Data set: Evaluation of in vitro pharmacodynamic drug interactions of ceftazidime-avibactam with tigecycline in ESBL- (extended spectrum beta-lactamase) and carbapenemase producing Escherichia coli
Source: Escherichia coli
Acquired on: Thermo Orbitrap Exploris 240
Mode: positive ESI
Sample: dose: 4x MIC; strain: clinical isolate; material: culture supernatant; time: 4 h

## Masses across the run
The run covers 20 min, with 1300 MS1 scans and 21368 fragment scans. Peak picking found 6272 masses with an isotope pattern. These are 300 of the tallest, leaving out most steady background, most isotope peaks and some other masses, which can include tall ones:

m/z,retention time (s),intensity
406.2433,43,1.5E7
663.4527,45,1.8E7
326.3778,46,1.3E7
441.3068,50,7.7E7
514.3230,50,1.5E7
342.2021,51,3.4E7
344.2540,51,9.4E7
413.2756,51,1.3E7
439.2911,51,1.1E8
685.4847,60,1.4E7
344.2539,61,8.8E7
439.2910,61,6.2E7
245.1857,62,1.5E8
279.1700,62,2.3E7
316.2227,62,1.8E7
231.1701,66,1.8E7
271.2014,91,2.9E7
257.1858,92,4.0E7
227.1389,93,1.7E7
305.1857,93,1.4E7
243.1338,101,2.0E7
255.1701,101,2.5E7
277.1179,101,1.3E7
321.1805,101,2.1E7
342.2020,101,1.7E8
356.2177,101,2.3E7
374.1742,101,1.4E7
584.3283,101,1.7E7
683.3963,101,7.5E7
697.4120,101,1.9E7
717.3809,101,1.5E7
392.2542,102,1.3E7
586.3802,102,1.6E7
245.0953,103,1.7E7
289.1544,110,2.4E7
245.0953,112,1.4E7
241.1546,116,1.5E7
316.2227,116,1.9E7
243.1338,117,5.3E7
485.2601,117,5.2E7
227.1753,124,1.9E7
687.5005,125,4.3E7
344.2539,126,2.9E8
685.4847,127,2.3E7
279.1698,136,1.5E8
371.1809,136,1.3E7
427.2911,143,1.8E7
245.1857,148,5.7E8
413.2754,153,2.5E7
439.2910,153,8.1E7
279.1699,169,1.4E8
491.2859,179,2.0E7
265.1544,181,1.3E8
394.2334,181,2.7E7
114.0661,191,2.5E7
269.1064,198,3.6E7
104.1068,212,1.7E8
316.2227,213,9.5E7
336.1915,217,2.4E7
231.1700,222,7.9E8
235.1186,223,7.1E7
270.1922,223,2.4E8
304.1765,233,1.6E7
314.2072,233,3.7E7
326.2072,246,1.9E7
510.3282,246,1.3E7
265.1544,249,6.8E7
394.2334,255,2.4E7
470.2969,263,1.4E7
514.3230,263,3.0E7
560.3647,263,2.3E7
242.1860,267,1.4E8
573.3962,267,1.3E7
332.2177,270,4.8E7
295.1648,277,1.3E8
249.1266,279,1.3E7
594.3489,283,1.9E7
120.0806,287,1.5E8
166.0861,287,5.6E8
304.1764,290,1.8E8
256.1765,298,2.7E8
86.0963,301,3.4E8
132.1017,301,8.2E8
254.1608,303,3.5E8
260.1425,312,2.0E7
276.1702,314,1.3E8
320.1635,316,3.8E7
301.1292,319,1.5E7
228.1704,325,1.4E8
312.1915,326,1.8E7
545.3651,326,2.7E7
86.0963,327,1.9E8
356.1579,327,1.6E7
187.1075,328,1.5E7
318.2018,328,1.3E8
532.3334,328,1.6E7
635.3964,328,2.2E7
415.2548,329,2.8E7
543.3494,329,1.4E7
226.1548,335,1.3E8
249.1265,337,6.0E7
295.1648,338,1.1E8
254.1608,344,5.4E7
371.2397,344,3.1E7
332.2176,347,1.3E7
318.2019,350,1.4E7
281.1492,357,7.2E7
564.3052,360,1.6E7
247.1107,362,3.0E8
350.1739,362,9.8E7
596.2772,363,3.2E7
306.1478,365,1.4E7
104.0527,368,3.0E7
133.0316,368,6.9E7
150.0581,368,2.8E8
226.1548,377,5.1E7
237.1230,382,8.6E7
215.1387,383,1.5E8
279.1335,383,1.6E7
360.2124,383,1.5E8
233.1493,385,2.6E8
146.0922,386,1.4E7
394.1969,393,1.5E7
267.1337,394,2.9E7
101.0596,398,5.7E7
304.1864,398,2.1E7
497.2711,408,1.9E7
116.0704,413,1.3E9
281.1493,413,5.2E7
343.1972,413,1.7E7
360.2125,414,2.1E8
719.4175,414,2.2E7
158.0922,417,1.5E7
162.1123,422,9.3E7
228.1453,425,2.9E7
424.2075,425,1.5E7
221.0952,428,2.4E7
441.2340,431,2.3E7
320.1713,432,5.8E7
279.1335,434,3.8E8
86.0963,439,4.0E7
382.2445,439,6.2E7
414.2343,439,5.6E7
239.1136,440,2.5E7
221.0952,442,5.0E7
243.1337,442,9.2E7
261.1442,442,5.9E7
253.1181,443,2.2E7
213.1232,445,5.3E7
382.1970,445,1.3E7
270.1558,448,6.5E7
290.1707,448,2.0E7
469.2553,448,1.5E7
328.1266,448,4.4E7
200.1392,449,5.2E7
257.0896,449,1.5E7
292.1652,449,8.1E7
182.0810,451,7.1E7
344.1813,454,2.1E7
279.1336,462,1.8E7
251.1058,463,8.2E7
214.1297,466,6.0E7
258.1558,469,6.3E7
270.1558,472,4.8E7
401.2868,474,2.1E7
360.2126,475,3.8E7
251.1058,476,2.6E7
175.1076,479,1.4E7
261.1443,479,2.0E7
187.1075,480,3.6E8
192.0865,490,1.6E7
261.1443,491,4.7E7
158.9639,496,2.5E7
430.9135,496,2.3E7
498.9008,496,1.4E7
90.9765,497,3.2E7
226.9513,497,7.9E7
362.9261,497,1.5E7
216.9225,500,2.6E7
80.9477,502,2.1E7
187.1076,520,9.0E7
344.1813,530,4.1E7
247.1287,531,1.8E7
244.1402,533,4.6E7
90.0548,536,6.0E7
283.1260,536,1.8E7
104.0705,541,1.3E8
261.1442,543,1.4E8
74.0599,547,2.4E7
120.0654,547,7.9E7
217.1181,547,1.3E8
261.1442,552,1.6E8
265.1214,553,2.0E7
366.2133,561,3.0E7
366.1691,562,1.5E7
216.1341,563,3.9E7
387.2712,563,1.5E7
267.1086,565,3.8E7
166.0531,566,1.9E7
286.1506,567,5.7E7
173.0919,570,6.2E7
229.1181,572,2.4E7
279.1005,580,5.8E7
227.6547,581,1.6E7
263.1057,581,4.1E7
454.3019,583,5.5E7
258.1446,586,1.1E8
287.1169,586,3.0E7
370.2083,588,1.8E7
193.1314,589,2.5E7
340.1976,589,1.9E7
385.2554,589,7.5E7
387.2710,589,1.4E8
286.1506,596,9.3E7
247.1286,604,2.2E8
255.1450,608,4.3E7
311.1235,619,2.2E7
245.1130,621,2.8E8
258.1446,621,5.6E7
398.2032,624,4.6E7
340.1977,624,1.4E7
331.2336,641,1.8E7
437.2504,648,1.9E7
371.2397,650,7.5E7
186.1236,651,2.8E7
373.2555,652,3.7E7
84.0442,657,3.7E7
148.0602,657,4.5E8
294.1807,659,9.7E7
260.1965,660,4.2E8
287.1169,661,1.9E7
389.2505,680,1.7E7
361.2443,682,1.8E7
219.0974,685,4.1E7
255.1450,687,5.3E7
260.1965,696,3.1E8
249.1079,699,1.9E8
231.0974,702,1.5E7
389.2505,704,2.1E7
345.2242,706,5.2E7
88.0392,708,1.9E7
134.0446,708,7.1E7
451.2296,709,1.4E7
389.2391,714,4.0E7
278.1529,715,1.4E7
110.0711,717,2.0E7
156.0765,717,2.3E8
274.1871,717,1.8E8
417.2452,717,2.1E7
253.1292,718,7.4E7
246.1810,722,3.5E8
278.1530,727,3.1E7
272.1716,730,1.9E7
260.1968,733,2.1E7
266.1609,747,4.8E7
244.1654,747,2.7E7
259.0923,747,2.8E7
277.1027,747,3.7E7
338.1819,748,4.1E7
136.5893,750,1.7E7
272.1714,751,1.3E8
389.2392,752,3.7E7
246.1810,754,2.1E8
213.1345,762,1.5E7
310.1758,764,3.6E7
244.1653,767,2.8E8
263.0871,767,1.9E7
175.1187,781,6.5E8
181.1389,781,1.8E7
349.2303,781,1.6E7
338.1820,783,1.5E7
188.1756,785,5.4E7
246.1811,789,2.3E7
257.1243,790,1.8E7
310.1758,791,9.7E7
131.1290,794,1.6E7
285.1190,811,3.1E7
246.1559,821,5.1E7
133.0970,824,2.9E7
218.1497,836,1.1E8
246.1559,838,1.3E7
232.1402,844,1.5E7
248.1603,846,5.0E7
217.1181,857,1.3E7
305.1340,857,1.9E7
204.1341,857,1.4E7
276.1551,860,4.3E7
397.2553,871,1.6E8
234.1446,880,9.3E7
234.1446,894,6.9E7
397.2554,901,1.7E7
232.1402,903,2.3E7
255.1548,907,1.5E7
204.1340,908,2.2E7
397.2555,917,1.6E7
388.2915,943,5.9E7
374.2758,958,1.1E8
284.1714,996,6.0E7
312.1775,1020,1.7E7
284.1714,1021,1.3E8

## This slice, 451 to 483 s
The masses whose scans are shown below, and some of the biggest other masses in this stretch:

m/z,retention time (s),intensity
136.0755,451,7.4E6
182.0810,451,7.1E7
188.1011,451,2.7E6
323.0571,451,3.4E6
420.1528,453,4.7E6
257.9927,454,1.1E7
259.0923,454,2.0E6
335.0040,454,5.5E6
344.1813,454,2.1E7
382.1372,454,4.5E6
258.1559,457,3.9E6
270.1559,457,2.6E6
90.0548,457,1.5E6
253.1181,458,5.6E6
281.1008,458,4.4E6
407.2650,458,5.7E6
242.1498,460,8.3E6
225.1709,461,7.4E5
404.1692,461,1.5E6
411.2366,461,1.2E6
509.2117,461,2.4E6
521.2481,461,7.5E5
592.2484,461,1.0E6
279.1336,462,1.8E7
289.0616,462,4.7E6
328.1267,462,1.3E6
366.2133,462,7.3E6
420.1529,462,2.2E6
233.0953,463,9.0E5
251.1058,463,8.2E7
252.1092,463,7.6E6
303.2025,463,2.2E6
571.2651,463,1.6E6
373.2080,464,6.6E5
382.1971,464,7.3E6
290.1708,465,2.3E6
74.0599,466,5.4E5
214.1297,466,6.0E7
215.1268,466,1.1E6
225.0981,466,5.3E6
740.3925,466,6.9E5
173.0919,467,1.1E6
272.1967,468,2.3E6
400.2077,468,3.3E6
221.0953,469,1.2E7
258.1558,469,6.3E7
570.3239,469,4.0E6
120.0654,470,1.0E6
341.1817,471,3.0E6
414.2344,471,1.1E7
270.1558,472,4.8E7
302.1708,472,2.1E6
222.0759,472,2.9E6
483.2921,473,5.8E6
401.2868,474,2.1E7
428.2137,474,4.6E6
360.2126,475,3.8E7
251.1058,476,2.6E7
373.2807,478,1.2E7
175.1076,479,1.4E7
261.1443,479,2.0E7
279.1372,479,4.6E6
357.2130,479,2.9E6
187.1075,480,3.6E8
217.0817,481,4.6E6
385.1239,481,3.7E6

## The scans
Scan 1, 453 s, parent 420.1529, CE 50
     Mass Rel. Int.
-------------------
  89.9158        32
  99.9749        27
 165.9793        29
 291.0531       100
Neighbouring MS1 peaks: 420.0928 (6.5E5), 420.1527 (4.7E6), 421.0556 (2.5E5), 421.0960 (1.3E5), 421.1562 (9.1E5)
Ion C18H27KN3O6+, likely [M+K]+ of C18H27N3O6; structure open. (p = 0.93). Class: Polypeptides. This ion alone may not settle the call.
Peak assignments: 291.0531 C15H12KN2O2+

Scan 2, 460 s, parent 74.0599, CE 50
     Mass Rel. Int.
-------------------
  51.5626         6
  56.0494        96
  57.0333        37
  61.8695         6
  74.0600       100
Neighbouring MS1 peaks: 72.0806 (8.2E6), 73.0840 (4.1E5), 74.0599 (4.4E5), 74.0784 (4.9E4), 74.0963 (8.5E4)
Ion C3H8NO+, likely [M+H]+ of C3H7NO; structure open. (p = 0.89).
Peak assignments: 56.0494 C3H6N+ (H2O lost); 57.0333 C3H5O+ (NH3 lost); 74.0600 precursor
Ranked candidates for C3H7NO [M+H]+: Aminoacetone, CC(=O)CN: 0.39; Propanamide, CCC(N)=O: 0.09; 2-aminoprop-2-en-1-ol, C=C(N)CO: 0.03; something else: 0.49

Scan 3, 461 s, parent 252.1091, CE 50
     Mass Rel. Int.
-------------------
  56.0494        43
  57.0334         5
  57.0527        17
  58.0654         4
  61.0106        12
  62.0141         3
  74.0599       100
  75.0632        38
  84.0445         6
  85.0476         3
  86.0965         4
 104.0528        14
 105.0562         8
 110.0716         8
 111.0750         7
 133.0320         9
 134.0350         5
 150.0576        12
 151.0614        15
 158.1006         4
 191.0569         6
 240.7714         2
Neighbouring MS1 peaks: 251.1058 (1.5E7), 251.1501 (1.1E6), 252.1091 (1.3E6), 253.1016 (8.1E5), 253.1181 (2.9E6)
Likely Thr-Met, CSCCC(NC(=O)C(N)C(C)O)C(=O)O or a close isomer (C9H18N2O4S, [M+H]+). (p = 0.70) Class: Carboxylic acids and derivatives. The selected precursor is its M+1 isotope peak.

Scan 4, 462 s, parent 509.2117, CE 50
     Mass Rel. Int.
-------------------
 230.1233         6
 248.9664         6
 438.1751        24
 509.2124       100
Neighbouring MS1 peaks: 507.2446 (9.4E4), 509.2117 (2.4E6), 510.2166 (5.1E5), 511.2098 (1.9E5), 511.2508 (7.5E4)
Ion C20H34KN6O7+, likely [M+K]+ of C20H34N6O7; structure open. (p = 0.87). Class: Polypeptides. This ion alone may not settle the call.
Peak assignments: 438.1751 C17H29KN5O6+ (C3H5NO lost); 509.2124 precursor

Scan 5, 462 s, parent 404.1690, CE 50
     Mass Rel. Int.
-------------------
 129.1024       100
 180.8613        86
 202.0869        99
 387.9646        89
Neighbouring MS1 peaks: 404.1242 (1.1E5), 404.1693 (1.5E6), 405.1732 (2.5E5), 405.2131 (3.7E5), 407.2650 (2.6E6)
[M+K]+ of C17H27N5O4; a weak lead is CC(C)CC(NC(=O)C(N)Cc1cnc[nH]1)C(=O)N1CCCC1C(=O)O or something close to it. (p = 0.52). Class: Carboxylic acids and derivatives. This ion alone may not settle the call.
Peak assignments: 129.1024 C6H13N2O+; 202.0869 C12H12NO2+

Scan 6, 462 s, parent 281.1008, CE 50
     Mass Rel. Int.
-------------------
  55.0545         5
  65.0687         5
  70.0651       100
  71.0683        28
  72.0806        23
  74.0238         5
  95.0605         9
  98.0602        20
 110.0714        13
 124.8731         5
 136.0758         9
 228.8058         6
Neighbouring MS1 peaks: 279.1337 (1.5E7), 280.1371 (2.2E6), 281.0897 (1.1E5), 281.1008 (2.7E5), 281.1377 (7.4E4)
Ion C13H14N4NaO2+, likely [M+Na]+ of C13H14N4O2; structure open. A better scan would help confirm this. (p = 0.77) The spectrum may be mixed.
Peak assignments: 55.0545 C4H7+; 70.0651 C4H8N+; 72.0806 C4H10N+; 74.0238 C2H4NO2+; 95.0605 C5H7N2+; 98.0602 C5H8NO+; 110.0714 C5H8N3+; 136.0758 C8H10NO+
Ranked candidates for C13H14N4O2 [M+Na]+: 1-[2-(dimethylamino)ethyl]chromeno[3,4-d]triazol-4-one, CN(C)CCn1nnc2c(=O)oc3ccccc3c21: 0.34; something else: 0.66

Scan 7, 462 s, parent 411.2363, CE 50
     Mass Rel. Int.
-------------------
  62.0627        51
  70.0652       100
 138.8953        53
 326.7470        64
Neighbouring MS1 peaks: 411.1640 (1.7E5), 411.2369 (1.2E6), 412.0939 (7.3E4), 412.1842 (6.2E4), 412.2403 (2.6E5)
Ion formula C18H36KN4O4+; adduct and structure open. This ion alone may not settle the call. Much of the strong signal is not assigned to this ion.

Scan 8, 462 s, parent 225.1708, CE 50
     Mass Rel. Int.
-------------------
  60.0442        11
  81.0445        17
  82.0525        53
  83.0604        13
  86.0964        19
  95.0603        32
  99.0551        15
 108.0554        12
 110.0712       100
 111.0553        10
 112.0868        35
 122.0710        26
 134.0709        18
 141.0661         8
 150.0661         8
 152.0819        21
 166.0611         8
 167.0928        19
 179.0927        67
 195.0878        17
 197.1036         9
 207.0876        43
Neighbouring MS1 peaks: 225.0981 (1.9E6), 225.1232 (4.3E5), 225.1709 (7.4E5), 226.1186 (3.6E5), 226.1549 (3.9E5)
Ion formula probably C11H21N4O+. Possibly formed in the source. (p = 0.66) The spectrum may be mixed.
Peak assignments: 60.0442 C2H6NO+; 81.0445 C4H5N2+; 83.0604 C4H7N2+; 86.0964 C5H12N+; 95.0603 C5H7N2+; 99.0551 C4H7N2O+; 108.0554 C5H6N3+; 110.0712 C5H8N3+; 111.0553 C5H7N2O+; 112.0868 C5H10N3+; 122.0710 C6H8N3+; 152.0819 C7H10N3O+ (C4H11N lost); 167.0928 C7H11N4O+ (C4H10 lost)

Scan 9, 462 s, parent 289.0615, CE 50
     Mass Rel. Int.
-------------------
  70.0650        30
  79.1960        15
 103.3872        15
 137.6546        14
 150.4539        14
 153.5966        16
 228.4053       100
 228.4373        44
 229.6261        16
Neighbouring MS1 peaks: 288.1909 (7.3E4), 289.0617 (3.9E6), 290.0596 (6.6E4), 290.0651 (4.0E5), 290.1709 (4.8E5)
Ion formula C9H18KN2O4S+; adduct and structure open. This ion alone may not settle the call. Much of the strong signal is not assigned to this ion.

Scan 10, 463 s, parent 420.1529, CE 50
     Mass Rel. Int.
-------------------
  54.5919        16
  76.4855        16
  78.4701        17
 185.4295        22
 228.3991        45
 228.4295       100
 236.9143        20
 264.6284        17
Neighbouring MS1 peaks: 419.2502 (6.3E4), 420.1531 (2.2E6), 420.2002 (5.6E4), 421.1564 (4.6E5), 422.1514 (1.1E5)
Ion formula C18H27KN3O6+; adduct and structure open. This ion alone may not settle the call. Much of the strong signal is not assigned to this ion.

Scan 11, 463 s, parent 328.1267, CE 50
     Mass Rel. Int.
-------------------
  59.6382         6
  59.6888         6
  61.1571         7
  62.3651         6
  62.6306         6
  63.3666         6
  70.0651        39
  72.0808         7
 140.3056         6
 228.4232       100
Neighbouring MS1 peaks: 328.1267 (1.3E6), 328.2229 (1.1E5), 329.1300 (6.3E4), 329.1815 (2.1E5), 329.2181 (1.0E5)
Ion formula C12H23KN3O5+; adduct and structure open. This ion alone may not settle the call. Much of the strong signal is not assigned to this ion.

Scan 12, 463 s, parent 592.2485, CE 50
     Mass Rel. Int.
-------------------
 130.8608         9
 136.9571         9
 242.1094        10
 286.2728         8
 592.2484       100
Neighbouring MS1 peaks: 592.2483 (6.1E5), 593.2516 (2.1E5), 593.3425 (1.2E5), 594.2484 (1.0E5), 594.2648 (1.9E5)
Ion C24H39KN7O8+, likely [M+K]+ of C24H39N7O8; structure open. (p = 0.88). Class: Polypeptides. This ion alone may not settle the call.
Peak assignments: 242.1094 C5H16N5O6+; 592.2484 precursor

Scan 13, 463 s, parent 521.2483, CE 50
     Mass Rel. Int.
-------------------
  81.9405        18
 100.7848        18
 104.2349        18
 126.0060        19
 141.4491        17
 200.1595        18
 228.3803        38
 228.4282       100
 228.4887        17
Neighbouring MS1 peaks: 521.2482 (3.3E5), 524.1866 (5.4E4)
Ion formula C22H38KN6O6+; adduct and structure open. This ion alone may not settle the call. Much of the strong signal is not assigned to this ion.

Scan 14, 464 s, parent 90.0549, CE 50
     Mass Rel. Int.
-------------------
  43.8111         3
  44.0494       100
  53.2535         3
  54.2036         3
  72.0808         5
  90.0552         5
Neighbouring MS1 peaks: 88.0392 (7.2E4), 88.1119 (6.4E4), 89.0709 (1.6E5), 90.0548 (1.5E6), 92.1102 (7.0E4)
[M+H]+ of C3H7NO2; best candidate, uncertain: Alanine, CC(N)C(=O)O. (p = 0.51). Class: Carboxylic acids and derivatives.
Peak assignments: 44.0494 C2H6N+ (CH2O2 lost); 90.0552 precursor
Ranked candidates for C3H7NO2 [M+H]+: Alanine, CC(N)C(=O)O: 0.51; Sarcosine, CNCC(=O)O: 0.13; something else: 0.36

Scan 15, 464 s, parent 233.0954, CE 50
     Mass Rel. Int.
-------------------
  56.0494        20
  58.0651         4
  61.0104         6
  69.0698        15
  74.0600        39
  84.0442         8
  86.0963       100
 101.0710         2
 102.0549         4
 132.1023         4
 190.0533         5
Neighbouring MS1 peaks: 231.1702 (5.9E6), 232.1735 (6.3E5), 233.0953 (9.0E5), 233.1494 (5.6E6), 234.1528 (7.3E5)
Ion formula probably C9H17N2O3S+. (p = 0.84) The spectrum may be mixed.
Peak assignments: 56.0494 C3H6N+; 58.0651 C3H8N+; 61.0104 C2H5S+; 69.0698 C5H9+; 74.0600 C3H8NO+; 84.0442 C4H6NO+; 86.0963 C5H12N+; 190.0533 C7H12NO3S+ (C2H5N lost)

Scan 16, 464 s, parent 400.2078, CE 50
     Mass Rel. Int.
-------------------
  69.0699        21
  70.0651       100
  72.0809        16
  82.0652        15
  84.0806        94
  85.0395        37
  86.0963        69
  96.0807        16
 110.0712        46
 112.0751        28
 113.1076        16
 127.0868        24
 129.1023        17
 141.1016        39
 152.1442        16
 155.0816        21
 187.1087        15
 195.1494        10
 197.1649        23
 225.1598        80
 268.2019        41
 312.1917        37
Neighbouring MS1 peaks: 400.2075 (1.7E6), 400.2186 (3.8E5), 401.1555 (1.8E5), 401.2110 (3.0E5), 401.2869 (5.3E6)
Ion formula probably C18H30N3O7+. This ion alone may not settle the call. (p = 0.86).
Peak assignments: 69.0699 C5H9+; 70.0651 C4H8N+; 72.0809 C4H10N+; 82.0652 C5H8N+; 84.0806 C5H10N+; 85.0395 C3H5N2O+; 86.0963 C5H12N+; 96.0807 C6H10N+; 110.0712 C5H8N3+; 112.0751 C6H10NO+; 113.1076 C6H13N2+; 127.0868 C6H11N2O+; 129.1023 C6H13N2O+; 141.1016 C7H13N2O+; 152.1442 C10H18N+; 155.0816 C7H11N2O2+; 195.1494 C11H19N2O+; 197.1649 C11H21N2O+; 225.1598 C12H21N2O2+; 268.2019 C14H26N3O2+; 312.1917 C15H26N3O4+ (C3H4O3 lost)

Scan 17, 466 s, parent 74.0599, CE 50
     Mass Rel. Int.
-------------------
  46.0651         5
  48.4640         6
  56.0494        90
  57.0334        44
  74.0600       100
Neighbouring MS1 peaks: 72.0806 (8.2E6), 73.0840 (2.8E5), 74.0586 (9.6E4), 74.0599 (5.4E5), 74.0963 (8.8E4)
Ion C3H8NO+, likely [M+H]+ of C3H7NO; structure open. (p = 0.89).
Peak assignments: 46.0651 C2H8N+ (CO lost); 56.0494 C3H6N+ (H2O lost); 57.0334 C3H5O+ (NH3 lost); 74.0600 precursor
Ranked candidates for C3H7NO [M+H]+: Aminoacetone, CC(=O)CN: 0.39; Propanamide, CCC(N)=O: 0.09; 2-aminoprop-2-en-1-ol, C=C(N)CO: 0.03; something else: 0.49

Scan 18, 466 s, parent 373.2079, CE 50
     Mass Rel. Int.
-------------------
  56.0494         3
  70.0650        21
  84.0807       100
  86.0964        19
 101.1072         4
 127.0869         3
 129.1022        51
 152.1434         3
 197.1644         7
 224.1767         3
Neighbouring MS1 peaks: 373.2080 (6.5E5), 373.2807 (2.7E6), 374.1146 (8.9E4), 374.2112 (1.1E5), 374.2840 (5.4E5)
Ion formula probably C16H29N4O6+. (p = 0.85) The spectrum may be mixed.
Peak assignments: 70.0650 C4H8N+; 84.0807 C5H10N+; 86.0964 C5H12N+; 129.1022 C6H13N2O+; 197.1644 C11H21N2O+

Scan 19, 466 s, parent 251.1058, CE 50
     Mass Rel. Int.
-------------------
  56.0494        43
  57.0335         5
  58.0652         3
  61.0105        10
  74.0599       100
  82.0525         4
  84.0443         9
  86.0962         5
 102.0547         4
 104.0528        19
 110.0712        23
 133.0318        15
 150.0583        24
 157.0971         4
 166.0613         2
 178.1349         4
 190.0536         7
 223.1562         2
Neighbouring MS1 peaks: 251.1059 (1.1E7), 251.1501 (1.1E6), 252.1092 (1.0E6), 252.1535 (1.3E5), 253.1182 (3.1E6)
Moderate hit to Thr-Met, CSCCC(NC(=O)C(N)C(C)O)C(=O)O; C9H18N2O4S as [M+H]+. The formula is firmer than the structure. Class: Organic acids and derivatives > Carboxylic acids and derivatives.
Peak assignments: 56.0494 C3H6N+; 57.0335 C3H5O+; 58.0652 C3H8N+; 61.0105 C2H5S+; 74.0599 C3H8NO+; 84.0443 C4H6NO+; 86.0962 C5H12N+; 102.0547 C4H8NO2+; 104.0528 C4H10NS+; 133.0318 C5H9O2S+; 150.0583 C5H12NO2S+; 157.0971 C7H13N2O2+ (C2H6O2S lost); 190.0536 C7H12NO3S+ (C2H7NO lost)

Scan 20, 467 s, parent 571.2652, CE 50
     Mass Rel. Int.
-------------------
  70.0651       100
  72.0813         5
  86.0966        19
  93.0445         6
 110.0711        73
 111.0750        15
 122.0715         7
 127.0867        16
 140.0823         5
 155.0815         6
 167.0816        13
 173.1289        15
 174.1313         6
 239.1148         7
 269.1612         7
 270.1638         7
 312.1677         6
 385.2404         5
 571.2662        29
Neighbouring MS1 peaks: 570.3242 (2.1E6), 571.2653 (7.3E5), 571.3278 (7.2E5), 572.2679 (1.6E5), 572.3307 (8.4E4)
Ion formula probably C26H40KN6O6+. This ion alone may not settle the call. (p = 0.52) The spectrum may be mixed.
Peak assignments: 70.0651 C4H8N+; 72.0813 C4H10N+; 86.0966 C5H12N+; 93.0445 C5H5N2+; 110.0711 C5H8N3+; 122.0715 C6H8N3+; 127.0867 C6H11N2O+; 140.0823 C6H10N3O+; 155.0815 C7H11N2O2+; 167.0816 C8H11N2O2+; 173.1289 C8H17N2O2+; 239.1148 C10H20KN2O2+; 269.1612 C12H21N4O3+; 312.1677 C13H27KN3O3+; 571.2662 precursor

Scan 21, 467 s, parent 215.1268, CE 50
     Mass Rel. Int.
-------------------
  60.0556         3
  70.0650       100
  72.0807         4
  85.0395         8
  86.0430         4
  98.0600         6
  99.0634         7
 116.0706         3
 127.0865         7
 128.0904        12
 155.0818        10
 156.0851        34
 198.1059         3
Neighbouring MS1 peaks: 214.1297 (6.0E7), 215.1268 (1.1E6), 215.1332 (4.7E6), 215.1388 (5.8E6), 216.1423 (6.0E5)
By mass alone: 155.0818 C7H11N2O2+, 70.0650 C4H8N+. No confident formula. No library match. The spectrum may be mixed.

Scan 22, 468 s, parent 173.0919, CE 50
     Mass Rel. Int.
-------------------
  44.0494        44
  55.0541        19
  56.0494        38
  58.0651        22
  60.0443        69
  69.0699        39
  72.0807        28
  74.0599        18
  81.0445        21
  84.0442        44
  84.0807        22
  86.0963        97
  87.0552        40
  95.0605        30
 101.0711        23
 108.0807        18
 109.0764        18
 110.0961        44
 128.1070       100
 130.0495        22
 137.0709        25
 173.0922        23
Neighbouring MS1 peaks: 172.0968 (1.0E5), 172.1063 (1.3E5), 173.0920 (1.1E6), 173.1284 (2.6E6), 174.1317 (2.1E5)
Ion formula C7H13N2O3+; adduct and structure open. (p = 0.98) The spectrum may be mixed.
Peak assignments: 44.0494 C2H6N+; 55.0541 C4H7+; 56.0494 C3H6N+; 58.0651 C3H8N+; 60.0443 C2H6NO+; 69.0699 C5H9+; 72.0807 C4H10N+; 74.0599 C3H8NO+ (C4H5NO2 lost); 81.0445 C4H5N2+ (C3H8O3 lost); 84.0442 C4H6NO+ (C3H7NO2 lost); 84.0807 C5H10N+ (C2H3NO3 lost); 86.0963 C5H12N+ (C2HNO3 lost); 87.0552 C3H7N2O+ (C4H6O2 lost); 95.0605 C5H7N2+ (C2H6O3 lost); 101.0711 C4H9N2O+ (C3H4O2 lost); 109.0764 C6H9N2+ (CH2O2 + H2O lost); 130.0495 C5H8NO3+ (C2H5N lost); 137.0709 C7H9N2O+ (2 H2O lost); 173.0922 precursor

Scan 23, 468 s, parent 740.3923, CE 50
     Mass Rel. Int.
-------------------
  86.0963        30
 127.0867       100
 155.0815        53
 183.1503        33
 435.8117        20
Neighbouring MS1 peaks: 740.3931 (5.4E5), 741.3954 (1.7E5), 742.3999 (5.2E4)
By mass alone: 155.0815 C7H11N2O2+, 127.0867 C6H11N2O+, 86.0963 C5H12N+. No confident formula. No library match.

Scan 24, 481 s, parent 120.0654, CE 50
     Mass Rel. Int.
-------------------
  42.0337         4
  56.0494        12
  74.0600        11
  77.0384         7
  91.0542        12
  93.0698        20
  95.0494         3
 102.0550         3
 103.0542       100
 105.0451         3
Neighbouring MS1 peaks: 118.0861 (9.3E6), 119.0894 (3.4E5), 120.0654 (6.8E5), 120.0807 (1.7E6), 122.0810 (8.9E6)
Ion formula C4H10NO3+; adduct and structure open. The spectrum may be mixed.

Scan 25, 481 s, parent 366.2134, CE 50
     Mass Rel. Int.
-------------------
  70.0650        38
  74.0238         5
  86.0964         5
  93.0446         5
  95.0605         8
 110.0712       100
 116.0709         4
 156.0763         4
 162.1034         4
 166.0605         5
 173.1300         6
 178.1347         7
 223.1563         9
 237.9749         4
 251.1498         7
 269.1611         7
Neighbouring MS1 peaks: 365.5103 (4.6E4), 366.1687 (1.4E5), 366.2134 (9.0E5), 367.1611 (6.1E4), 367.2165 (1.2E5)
This mass peaks at the same time as that of scan 5, and together they fit one molecule, C17H27N5O4, as [M+K]+ there and [M+H]+ here. So this ion is probably C17H28N5O4+.
Peak assignments: 70.0650 C4H8N+; 74.0238 C2H4NO2+; 86.0964 C5H12N+; 93.0446 C5H5N2+; 95.0605 C5H7N2+; 110.0712 C5H8N3+; 116.0709 C5H10NO2+; 156.0763 C6H10N3O2+; 162.1034 C9H12N3+; 166.0605 C7H8N3O2+; 251.1498 C12H19N4O2+; 269.1611 C12H21N4O3+ (C5H7NO lost)
Ranked candidates for C17H27N5O4 [M+H]+: CC(C)CC(NC(=O)C(Cc1cnc[nH]1)NC(=O)C1CCCN1)C(=O)O: 0.29; CCC(C)C(NC(=O)C(Cc1cnc[nH]1)NC(=O)C1CCCN1)C(=O)O: 0.14; something else: 0.57

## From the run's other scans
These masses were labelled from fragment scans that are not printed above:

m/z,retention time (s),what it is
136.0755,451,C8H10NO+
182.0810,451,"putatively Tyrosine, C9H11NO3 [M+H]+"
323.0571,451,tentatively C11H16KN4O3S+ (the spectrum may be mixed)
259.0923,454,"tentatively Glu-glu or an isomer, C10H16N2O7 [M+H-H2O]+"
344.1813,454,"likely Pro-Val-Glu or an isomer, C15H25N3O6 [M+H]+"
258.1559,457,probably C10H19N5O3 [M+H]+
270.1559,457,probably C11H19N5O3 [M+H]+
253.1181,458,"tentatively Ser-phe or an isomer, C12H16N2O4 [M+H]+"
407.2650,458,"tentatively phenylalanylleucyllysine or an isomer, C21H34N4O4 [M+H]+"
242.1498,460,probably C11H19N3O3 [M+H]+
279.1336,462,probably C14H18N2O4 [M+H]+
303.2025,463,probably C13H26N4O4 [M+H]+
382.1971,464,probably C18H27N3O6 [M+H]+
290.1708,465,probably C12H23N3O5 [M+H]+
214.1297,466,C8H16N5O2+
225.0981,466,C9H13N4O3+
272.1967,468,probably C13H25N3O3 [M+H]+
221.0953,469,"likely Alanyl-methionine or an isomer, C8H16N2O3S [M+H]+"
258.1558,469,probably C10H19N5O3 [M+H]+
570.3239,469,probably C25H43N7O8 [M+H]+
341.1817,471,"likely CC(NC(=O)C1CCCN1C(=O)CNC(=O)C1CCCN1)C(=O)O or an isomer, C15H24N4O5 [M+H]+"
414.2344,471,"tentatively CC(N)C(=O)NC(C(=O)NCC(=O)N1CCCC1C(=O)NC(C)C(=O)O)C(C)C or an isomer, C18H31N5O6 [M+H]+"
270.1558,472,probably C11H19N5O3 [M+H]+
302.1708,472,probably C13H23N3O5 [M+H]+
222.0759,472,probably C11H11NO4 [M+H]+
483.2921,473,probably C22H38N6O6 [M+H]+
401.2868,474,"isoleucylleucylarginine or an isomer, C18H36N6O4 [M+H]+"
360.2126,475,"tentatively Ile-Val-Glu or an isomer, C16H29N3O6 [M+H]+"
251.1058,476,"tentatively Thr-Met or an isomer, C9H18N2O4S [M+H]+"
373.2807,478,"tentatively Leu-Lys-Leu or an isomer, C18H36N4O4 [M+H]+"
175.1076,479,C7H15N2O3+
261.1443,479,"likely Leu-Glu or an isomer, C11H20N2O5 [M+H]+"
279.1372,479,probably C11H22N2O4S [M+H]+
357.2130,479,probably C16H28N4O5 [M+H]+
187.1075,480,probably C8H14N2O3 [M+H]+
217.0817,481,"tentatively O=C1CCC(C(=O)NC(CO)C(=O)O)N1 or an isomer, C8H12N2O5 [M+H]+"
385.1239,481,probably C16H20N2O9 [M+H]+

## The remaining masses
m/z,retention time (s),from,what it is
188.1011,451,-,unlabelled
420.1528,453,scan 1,probably C18H27N3O6 [M+K]+
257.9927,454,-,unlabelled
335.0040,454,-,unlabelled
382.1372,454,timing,probably [M+K]+ of the molecule that gives 344.1813 (likely Pro-Val-Glu or an isomer)
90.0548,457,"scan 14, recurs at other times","tentatively Alanine, C3H7NO2 [M+H]+ (perhaps background, or a peak's tail)"
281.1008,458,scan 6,probably C13H14N4O2 [M+Na]+ (the spectrum may be mixed)
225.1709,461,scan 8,tentatively C11H21N4O+ (the spectrum may be mixed)
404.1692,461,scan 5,"tentatively CC(C)CC(NC(=O)C(N)Cc1cnc[nH]1)C(=O)N1CCCC1C(=O)O or an isomer, C17H27N5O4 [M+K]+"
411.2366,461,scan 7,probably C18H36KN4O4+ (the spectrum may be mixed)
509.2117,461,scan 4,probably C20H34N6O7 [M+K]+
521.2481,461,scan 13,probably C22H38KN6O6+ (the spectrum may be mixed)
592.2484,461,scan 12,probably C24H39N7O8 [M+K]+
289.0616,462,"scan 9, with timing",probably [M+K]+ of the molecule that gives 251.1058 (tentatively Thr-Met or an isomer)
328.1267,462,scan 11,probably C12H23KN3O5+ (the spectrum may be mixed)
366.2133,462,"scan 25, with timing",probably [M+H]+ of the molecule that gives 404.1692 (C17H27N5O4)
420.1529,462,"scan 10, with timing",probably [M+K]+ of the molecule that gives 382.1971 (C18H27N3O6)
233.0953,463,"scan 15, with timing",probably [M+H-H2O]+ of the molecule that gives 251.1058 (tentatively Thr-Met or an isomer)
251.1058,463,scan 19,"tentatively Thr-Met or an isomer, C9H18N2O4S [M+H]+"
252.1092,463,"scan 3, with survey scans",probably an isotope peak of 251.1058
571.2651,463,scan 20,tentatively C26H40KN6O6+ (the spectrum may be mixed)
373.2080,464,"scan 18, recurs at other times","tentatively C16H29N4O6+ (the spectrum may be mixed) (perhaps background, or a peak's tail)"
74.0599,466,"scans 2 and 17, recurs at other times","probably C3H7NO [M+H]+ (perhaps background, or a peak's tail)"
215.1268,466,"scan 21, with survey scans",probably an isotope peak of 213.1233
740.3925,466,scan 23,unlabelled
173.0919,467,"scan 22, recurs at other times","C7H13N2O3+ (the spectrum may be mixed) (perhaps background, or a peak's tail)"
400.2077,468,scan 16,tentatively C18H30N3O7+
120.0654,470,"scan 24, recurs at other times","probably C4H10NO3+ (the spectrum may be mixed) (perhaps background, or a peak's tail)"
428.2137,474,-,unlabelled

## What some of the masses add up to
- At 454 s, 2 masses probably come from one molecule, likely Pro-Val-Glu or an isomer (C15H25N3O6): 344.1813 [M+H]+ and 382.1372 [M+K]+.
- At 461 s, 2 masses probably come from one molecule, tentatively CC(C)CC(NC(=O)C(N)Cc1cnc[nH]1)C(=O)N1CCCC1C(=O)O or an isomer (C17H27N5O4): 404.1692 [M+K]+ and 366.2133 [M+H]+.
- At 463 s, 3 masses probably come from one molecule, tentatively Thr-Met or an isomer (C9H18N2O4S): 251.1058 [M+H]+, 289.0616 [M+K]+ and 233.0953 [M+H-H2O]+.
- At 464 s, 2 masses probably come from one molecule, C18H27N3O6: 382.1971 [M+H]+ and 420.1529 [M+K]+.